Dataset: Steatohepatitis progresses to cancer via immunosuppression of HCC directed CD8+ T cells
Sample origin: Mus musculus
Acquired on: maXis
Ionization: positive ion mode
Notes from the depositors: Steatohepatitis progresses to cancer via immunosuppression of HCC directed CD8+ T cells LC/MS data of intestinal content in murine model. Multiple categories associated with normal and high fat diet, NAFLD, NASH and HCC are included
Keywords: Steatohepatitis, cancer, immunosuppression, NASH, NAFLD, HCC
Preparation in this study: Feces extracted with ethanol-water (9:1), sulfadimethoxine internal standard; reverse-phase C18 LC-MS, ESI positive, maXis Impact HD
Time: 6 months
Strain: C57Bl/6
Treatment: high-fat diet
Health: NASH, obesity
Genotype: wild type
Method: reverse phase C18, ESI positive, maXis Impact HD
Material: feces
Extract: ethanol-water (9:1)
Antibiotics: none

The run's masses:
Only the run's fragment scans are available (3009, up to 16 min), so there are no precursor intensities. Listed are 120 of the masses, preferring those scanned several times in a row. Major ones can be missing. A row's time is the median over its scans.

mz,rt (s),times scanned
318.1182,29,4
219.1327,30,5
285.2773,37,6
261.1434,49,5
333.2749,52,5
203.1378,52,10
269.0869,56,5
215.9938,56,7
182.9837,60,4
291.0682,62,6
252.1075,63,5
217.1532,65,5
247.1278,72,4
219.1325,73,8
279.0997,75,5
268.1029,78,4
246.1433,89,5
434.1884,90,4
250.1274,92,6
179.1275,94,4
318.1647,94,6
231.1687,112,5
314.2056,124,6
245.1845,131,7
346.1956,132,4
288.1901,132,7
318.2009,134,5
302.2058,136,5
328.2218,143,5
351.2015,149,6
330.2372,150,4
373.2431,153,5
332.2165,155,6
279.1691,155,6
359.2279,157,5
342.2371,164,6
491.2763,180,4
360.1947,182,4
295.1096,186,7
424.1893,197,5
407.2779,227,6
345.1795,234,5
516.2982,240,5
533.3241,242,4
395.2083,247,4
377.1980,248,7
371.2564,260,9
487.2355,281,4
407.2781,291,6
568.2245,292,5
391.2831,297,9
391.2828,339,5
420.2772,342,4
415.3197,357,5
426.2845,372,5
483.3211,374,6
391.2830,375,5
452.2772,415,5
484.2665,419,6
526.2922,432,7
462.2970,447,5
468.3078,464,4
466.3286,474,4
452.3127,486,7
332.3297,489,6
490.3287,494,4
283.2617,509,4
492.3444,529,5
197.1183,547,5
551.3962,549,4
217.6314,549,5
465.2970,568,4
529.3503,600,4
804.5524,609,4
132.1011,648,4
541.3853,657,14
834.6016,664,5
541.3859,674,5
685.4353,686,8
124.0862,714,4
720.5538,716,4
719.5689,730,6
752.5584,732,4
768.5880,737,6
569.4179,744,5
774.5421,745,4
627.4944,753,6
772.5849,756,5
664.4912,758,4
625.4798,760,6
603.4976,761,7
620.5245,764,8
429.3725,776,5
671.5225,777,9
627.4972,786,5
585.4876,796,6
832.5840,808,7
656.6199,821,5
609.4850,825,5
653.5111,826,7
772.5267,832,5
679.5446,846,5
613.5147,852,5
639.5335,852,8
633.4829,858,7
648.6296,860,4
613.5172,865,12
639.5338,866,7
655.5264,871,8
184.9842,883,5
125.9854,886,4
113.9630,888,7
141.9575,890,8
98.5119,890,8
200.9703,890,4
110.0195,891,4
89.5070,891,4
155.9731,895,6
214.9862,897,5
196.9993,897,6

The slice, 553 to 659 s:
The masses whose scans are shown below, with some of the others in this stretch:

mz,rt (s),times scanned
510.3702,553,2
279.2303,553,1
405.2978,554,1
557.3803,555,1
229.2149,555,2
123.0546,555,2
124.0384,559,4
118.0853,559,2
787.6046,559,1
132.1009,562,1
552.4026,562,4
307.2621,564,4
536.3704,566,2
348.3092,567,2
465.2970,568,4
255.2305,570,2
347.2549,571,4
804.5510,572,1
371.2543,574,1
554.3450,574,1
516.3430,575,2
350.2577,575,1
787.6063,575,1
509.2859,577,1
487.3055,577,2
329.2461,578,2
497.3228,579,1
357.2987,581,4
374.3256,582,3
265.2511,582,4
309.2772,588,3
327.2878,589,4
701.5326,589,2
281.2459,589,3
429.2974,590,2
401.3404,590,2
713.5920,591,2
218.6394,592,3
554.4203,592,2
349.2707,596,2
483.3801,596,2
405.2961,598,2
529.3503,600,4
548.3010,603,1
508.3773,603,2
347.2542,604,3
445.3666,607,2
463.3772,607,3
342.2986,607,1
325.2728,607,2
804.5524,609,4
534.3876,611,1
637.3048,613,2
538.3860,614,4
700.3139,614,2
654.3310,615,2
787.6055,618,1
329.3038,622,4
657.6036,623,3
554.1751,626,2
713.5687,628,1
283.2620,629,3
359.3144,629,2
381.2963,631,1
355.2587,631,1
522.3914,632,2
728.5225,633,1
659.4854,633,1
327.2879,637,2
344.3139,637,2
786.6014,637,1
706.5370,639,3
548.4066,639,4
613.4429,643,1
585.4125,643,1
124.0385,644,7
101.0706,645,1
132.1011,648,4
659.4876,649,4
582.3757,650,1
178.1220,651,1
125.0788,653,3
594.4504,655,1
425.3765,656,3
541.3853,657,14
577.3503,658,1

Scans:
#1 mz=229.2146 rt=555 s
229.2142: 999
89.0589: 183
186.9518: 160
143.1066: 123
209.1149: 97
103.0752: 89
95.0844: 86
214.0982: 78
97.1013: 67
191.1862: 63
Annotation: Tentative composition C14H29O2+.

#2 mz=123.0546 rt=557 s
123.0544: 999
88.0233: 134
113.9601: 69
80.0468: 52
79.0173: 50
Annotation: Ion C6H7N2O+, likely [M+H]+ of C6H6N2O; structure open.

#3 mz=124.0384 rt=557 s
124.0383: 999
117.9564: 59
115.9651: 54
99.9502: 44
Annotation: Tentative composition C6H6NO2+. This scan alone may not settle the call.

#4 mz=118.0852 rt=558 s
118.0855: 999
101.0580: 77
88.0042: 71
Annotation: Tentative composition C5H12NO2+. This scan alone may not settle the call.

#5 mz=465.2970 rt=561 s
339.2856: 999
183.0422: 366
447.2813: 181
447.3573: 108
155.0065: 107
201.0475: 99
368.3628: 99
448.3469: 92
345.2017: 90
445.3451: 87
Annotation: Ion C23H46O7P+, likely [M+H]+ of C23H45O7P; structure open. (p = 0.81).
Annotated peaks: m/z 339.2856 C21H39O3+ (loss of C2H7O4P) | m/z 345.2017 C14H34O7P+ (loss of C9H12)
Candidates for C23H45O7P [M+H]+, with the chance of each: CCCCCCCCC=CCCCCCCCC(=O)OCC(O)COP(=O)(O)OCC, p=38% | CCCCCCCCC=CCCCCCCCC(=O)OCC(O)COP(=O)(OC)OC, p=21% | something else, p=41%

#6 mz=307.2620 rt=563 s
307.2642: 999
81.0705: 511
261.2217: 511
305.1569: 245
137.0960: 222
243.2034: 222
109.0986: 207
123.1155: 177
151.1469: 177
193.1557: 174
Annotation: Small ions: 151.1469 C11H19+, 137.0960 C9H13O+, 81.0705 C6H9+.

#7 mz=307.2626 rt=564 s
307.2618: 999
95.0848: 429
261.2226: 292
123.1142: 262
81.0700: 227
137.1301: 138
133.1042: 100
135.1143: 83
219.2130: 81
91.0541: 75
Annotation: The ion is C20H35O2+.

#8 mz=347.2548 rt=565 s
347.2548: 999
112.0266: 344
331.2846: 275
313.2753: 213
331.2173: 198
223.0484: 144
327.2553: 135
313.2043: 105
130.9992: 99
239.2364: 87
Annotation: Tentative composition C22H35O3+. This scan alone may not settle the call. Much of the strong signal is not assigned to this ion.

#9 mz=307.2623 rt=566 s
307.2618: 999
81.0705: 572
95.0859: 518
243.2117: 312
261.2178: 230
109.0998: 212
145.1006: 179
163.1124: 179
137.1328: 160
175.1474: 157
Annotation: Tentatively the lipid FA 18:3 ethyl ester (C20H34O2, [M+H]+).

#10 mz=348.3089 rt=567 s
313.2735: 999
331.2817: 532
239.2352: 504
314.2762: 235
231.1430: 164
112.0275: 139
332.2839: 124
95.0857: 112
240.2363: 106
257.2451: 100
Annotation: Tentative: MG 16:0 (C19H38O4, [M+NH4]+). Branching and the place of the chain on the backbone are not determined.
Annotated peaks: m/z 95.0857 C7H11+ | m/z 239.2352 C16H31O+ | m/z 257.2451 C16H33O2+ (loss of C3H9NO2) | m/z 313.2735 C19H37O3+ (loss of H2O + NH3) | m/z 331.2817 C19H39O4+ (loss of NH3)

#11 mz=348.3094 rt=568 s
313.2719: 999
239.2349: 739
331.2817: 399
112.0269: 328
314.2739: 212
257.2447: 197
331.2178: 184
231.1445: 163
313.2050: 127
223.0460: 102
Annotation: Likely the lipid MG 16:0 (C19H38O4, [M+NH4]+). (p = 0.77).
Annotated peaks: m/z 239.2349 C16H31O+ | m/z 257.2447 C16H33O2+ (loss of C3H9NO2) | m/z 313.2719 C19H37O3+ (loss of H2O + NH3) | m/z 331.2817 C19H39O4+ (loss of NH3)

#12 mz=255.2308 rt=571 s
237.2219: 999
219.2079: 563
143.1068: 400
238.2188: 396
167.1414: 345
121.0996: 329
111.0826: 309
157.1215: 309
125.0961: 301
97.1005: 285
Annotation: Small ions: 143.1068 C8H15O2+, 125.0961 C8H13O+, 97.1005 C7H13+.

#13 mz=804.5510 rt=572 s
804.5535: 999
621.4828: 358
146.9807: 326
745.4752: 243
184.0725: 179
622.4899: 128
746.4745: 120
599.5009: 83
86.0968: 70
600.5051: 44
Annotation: Tentatively the lipid PC 36:4 (C44H80NO8P, [M+Na]+). (p = 0.59).
Annotated peaks: m/z 86.0968 C5H12N+ | m/z 146.9807 C2H5NaO4P+ | m/z 745.4752 C41H71NaO8P+ (loss of C3H9N) | m/z 746.4745 C40H70NNaO8P+ (loss of C4H10) | m/z 804.5535 C44H80NNaO8P+ (precursor)

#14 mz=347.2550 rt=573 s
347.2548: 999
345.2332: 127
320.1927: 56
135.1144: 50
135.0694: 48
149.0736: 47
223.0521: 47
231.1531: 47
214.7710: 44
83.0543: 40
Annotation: Tentative composition C22H35O3+. This scan alone may not settle the call.

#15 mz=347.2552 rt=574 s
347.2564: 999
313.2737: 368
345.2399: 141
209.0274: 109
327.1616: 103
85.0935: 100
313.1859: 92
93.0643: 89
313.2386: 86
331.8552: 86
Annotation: Tentative composition C22H35O3+. This scan alone may not settle the call.

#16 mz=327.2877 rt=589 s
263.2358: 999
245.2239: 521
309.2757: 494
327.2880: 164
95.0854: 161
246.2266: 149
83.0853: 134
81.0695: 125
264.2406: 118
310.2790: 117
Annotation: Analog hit: MG 18:2 | [M+H]+ | delta -27.9949 | -CO. Likely C20H38O3, observed as [M+H]+. The formula is firmer than the structure.
Annotated peaks: m/z 83.0853 C6H11+ | m/z 95.0854 C7H11+ | m/z 245.2239 C18H29+ | m/z 263.2358 C18H31O+ | m/z 309.2757 C20H37O2+ (loss of H2O) | m/z 327.2880 C20H39O3+ (precursor)

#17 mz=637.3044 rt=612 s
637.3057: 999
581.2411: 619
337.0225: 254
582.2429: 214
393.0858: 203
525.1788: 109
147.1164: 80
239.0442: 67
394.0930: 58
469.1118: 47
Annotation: Tentative composition C33H51O8P2+. (p = 0.58).
Annotated peaks: m/z 147.1164 C11H15+ | m/z 393.0858 C15H23O8P2+ | m/z 469.1118 C21H27O8P2+ (loss of C12H24) | m/z 525.1788 C25H35O8P2+ (loss of C8H16) | m/z 581.2411 C29H43O8P2+ (loss of C4H8) | m/z 637.3057 C33H51O8P2+ (precursor)
Candidates for C33H50O8P2 [M+H]+, with the chance of each: CC(C)(C)c1ccc(OP2(=O)OCC3(CO2)COP(=O)(Oc2ccc(C(C)(C)C)cc2C(C)(C)C)OC3)c(C(C)(C)C)c1, p=47% | something else, p=53%

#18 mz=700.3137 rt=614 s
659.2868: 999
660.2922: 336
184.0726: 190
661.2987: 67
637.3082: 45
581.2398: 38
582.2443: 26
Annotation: Tentative formulas, best first: C33H50NO15+, score 0.17.

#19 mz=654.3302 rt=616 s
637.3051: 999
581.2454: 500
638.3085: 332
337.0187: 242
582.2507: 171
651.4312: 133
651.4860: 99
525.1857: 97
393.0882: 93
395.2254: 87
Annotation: Tentative composition C33H54NO8P2+. This spectrum alone may not be enough to confirm it.

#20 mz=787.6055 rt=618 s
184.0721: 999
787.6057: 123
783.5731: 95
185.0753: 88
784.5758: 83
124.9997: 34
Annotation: Tentative composition C44H85NO8P+. The selected precursor is its M+1 isotope peak. (p = 0.67)

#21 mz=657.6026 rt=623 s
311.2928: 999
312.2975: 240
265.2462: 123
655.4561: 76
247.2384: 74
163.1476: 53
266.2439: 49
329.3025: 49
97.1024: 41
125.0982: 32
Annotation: Tentative composition C40H81O6+. This ion alone may not settle the call. (p = 0.83).
Annotated peaks: m/z 163.1476 C12H19+ | m/z 311.2928 C20H39O2+ | m/z 329.3025 C20H41O3+

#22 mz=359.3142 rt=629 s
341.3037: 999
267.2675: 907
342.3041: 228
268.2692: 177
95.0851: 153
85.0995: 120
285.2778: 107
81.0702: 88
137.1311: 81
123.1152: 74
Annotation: Likely the lipid MG 18:0 (C21H42O4, [M+H]+). (p = 0.76).
Annotated peaks: m/z 81.0702 C6H9+ | m/z 95.0851 C7H11+ | m/z 123.1152 C9H15+ | m/z 137.1311 C10H17+ | m/z 267.2675 C18H35O+ (loss of C3H8O3) | m/z 285.2778 C18H37O2+ (loss of C3H6O2) | m/z 341.3037 C21H41O3+ (loss of H2O)

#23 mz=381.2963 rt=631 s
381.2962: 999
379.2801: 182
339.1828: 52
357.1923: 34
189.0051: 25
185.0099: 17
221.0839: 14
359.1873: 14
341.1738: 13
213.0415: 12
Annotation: Comes out with scan 22, and together they fit one molecule, C21H42O4, as [M+H]+ there and [M+Na]+ here. So this ion is probably C21H42NaO4+.

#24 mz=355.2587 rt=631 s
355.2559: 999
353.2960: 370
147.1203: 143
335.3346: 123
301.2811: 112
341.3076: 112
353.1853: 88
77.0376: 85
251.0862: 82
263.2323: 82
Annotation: Small ions: 77.0376 C6H5+.

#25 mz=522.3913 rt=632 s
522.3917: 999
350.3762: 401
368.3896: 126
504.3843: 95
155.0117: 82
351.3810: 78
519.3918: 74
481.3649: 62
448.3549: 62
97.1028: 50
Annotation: Likely the lipid LPE O-22:1 (C27H56NO6P, [M+H]+).

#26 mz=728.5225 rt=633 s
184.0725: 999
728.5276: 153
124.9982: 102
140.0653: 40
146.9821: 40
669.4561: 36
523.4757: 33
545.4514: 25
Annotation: Ion C40H75NO8P+, likely [M+H]+ of C40H74NO8P; structure open. (p = 0.89).
Annotated peaks: m/z 124.9982 C2H6O4P+ | m/z 184.0725 C5H15NO4P+

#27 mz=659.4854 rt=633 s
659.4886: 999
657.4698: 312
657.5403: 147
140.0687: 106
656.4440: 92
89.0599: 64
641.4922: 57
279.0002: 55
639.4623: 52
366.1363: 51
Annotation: Tentative composition C40H67O7+. This scan alone may not settle the call.

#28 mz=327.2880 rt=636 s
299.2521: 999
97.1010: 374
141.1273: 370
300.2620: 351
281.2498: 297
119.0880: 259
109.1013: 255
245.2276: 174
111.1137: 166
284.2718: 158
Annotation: Tentative composition C20H39O3+. Much of the strong signal is not assigned to this ion.

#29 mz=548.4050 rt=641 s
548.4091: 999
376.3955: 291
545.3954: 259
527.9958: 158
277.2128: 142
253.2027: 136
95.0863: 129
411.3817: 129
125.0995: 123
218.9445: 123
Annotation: Tentative composition C29H59NO6P+. This scan alone may not settle the call.

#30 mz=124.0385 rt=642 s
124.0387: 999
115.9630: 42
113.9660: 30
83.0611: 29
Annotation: Tentative composition C6H6NO2+. This scan alone may not settle the call.

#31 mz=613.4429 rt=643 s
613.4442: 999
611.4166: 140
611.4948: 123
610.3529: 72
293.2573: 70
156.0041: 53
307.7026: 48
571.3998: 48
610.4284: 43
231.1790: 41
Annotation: Tentative composition C38H61O6+. This scan alone may not settle the call.

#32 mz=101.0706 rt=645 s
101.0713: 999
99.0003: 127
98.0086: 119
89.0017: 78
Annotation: Tentative composition C4H9N2O+. This scan alone may not settle the call.

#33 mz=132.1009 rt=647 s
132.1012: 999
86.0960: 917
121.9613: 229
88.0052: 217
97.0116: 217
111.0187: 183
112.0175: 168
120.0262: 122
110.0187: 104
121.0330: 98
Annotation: The ion is C6H14NO2+. This scan alone may not settle the call.

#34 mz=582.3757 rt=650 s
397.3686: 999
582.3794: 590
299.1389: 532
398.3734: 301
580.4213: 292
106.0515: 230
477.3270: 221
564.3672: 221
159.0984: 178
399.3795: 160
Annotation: Not annotated.

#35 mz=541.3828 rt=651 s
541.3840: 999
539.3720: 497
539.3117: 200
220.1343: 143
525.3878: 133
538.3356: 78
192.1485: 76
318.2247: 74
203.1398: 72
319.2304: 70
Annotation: Tentative composition C34H53O5+. This scan alone may not settle the call.

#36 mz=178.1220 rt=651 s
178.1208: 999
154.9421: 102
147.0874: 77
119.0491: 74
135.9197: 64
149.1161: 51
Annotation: Tentative composition C11H16NO+.

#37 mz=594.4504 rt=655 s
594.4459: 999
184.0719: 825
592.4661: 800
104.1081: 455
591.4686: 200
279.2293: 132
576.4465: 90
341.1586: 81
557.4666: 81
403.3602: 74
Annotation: The ion is C31H65NO7P+. This scan alone may not settle the call.

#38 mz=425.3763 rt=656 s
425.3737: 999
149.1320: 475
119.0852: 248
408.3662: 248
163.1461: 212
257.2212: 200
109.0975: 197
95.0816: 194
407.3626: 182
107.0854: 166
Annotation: The ion is C30H49O+.

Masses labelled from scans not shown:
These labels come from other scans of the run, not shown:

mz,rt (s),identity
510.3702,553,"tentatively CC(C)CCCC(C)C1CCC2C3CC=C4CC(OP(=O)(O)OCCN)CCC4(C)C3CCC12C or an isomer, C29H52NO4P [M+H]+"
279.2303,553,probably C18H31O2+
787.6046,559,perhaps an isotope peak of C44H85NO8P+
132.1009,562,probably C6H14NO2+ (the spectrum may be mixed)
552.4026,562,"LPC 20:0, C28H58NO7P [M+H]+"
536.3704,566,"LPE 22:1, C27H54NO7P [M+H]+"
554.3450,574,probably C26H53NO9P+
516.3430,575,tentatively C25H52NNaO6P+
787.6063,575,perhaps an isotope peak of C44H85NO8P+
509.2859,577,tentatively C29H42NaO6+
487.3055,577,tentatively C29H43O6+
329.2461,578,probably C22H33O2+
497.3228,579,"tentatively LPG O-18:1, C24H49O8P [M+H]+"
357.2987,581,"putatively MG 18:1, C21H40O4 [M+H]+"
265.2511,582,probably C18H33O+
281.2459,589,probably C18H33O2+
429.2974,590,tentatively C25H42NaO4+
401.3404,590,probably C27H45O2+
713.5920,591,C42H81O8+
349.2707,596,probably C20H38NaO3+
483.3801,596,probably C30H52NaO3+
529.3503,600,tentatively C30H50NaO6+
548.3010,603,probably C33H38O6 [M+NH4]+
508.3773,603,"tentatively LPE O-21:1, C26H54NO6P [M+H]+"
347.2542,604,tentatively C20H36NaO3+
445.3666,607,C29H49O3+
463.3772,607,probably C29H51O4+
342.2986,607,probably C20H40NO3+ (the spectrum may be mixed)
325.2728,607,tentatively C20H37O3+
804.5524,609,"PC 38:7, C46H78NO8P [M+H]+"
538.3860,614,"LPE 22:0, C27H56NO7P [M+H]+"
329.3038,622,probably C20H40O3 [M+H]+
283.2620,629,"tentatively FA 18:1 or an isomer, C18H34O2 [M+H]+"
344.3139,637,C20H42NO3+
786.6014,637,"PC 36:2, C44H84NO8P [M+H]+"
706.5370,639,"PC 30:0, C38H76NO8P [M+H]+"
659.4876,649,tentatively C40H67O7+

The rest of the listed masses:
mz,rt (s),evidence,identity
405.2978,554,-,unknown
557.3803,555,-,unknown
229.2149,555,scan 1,tentatively C14H29O2+
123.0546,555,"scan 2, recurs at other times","probably C6H6N2O [M+H]+ (perhaps background, or a peak's tail)"
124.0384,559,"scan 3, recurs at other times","tentatively C6H6NO2+ (perhaps background, or a peak's tail)"
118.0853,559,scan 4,tentatively C5H12NO2+
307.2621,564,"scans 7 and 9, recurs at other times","tentatively FA 18:3 ethyl ester, C20H34O2 [M+H]+ (perhaps background, or a peak's tail)"
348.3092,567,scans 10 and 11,"likely MG 16:0, C19H38O4 [M+NH4]+"
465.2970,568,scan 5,probably C23H45O7P [M+H]+
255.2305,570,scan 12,unknown
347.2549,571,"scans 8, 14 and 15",tentatively C22H35O3+ (the spectrum may be mixed)
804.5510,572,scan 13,"tentatively PC 36:4, C44H80NO8P [M+Na]+"
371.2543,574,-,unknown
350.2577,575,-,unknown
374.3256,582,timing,probably [M+NH4]+ of the molecule that gives 357.2987 (putatively MG 18:1)
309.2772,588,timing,probably [M+H-H2O]+ of the molecule that gives 327.2878 (C20H38O3)
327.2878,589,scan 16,probably C20H38O3 [M+H]+
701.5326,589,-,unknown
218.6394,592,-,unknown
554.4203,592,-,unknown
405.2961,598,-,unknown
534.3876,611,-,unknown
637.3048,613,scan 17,tentatively C33H51O8P2+
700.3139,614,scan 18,unknown
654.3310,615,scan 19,tentatively C33H54NO8P2+
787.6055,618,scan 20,perhaps an isotope peak of C44H85NO8P+
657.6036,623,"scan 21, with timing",probably [2M+H]+ of the molecule that gives 329.3038 (C20H40O3)
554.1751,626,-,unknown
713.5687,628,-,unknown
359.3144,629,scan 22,"likely MG 18:0, C21H42O4 [M+H]+"
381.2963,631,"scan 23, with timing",probably [M+Na]+ of the molecule that gives 359.3144 (likely MG 18:0)
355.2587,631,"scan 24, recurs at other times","unknown (perhaps background, or a peak's tail)"
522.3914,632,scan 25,"likely LPE O-22:1, C27H56NO6P [M+H]+"
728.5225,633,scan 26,probably C40H74NO8P [M+H]+
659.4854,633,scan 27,tentatively C40H67O7+
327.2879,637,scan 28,tentatively C20H39O3+ (the spectrum may be mixed)
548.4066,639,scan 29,tentatively C29H59NO6P+
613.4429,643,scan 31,tentatively C38H61O6+
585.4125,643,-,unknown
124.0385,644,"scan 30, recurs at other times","tentatively C6H6NO2+ (perhaps background, or a peak's tail)"
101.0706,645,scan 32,tentatively C4H9N2O+
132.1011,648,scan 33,probably C6H14NO2+
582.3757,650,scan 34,unknown
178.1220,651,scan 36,tentatively C11H16NO+
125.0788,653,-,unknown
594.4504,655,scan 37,probably C31H65NO7P+
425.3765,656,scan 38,probably C30H49O+
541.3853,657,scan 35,tentatively C34H53O5+
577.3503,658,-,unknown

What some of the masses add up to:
- At 581 s, 2 masses probably come from one molecule, putatively MG 18:1 (C21H40O4): 357.2987 [M+H]+ and 374.3256 [M+NH4]+.
- At 589 s, 2 masses probably come from one molecule, C20H38O3: 327.2878 [M+H]+ and 309.2772 [M+H-H2O]+.
- At 622 s, 2 masses probably come from one molecule, C20H40O3: 329.3038 [M+H]+ and 657.6036 [2M+H]+.
- At 629 s, 2 masses probably come from one molecule, likely MG 18:0 (C21H42O4): 359.3144 [M+H]+ and 381.2963 [M+Na]+.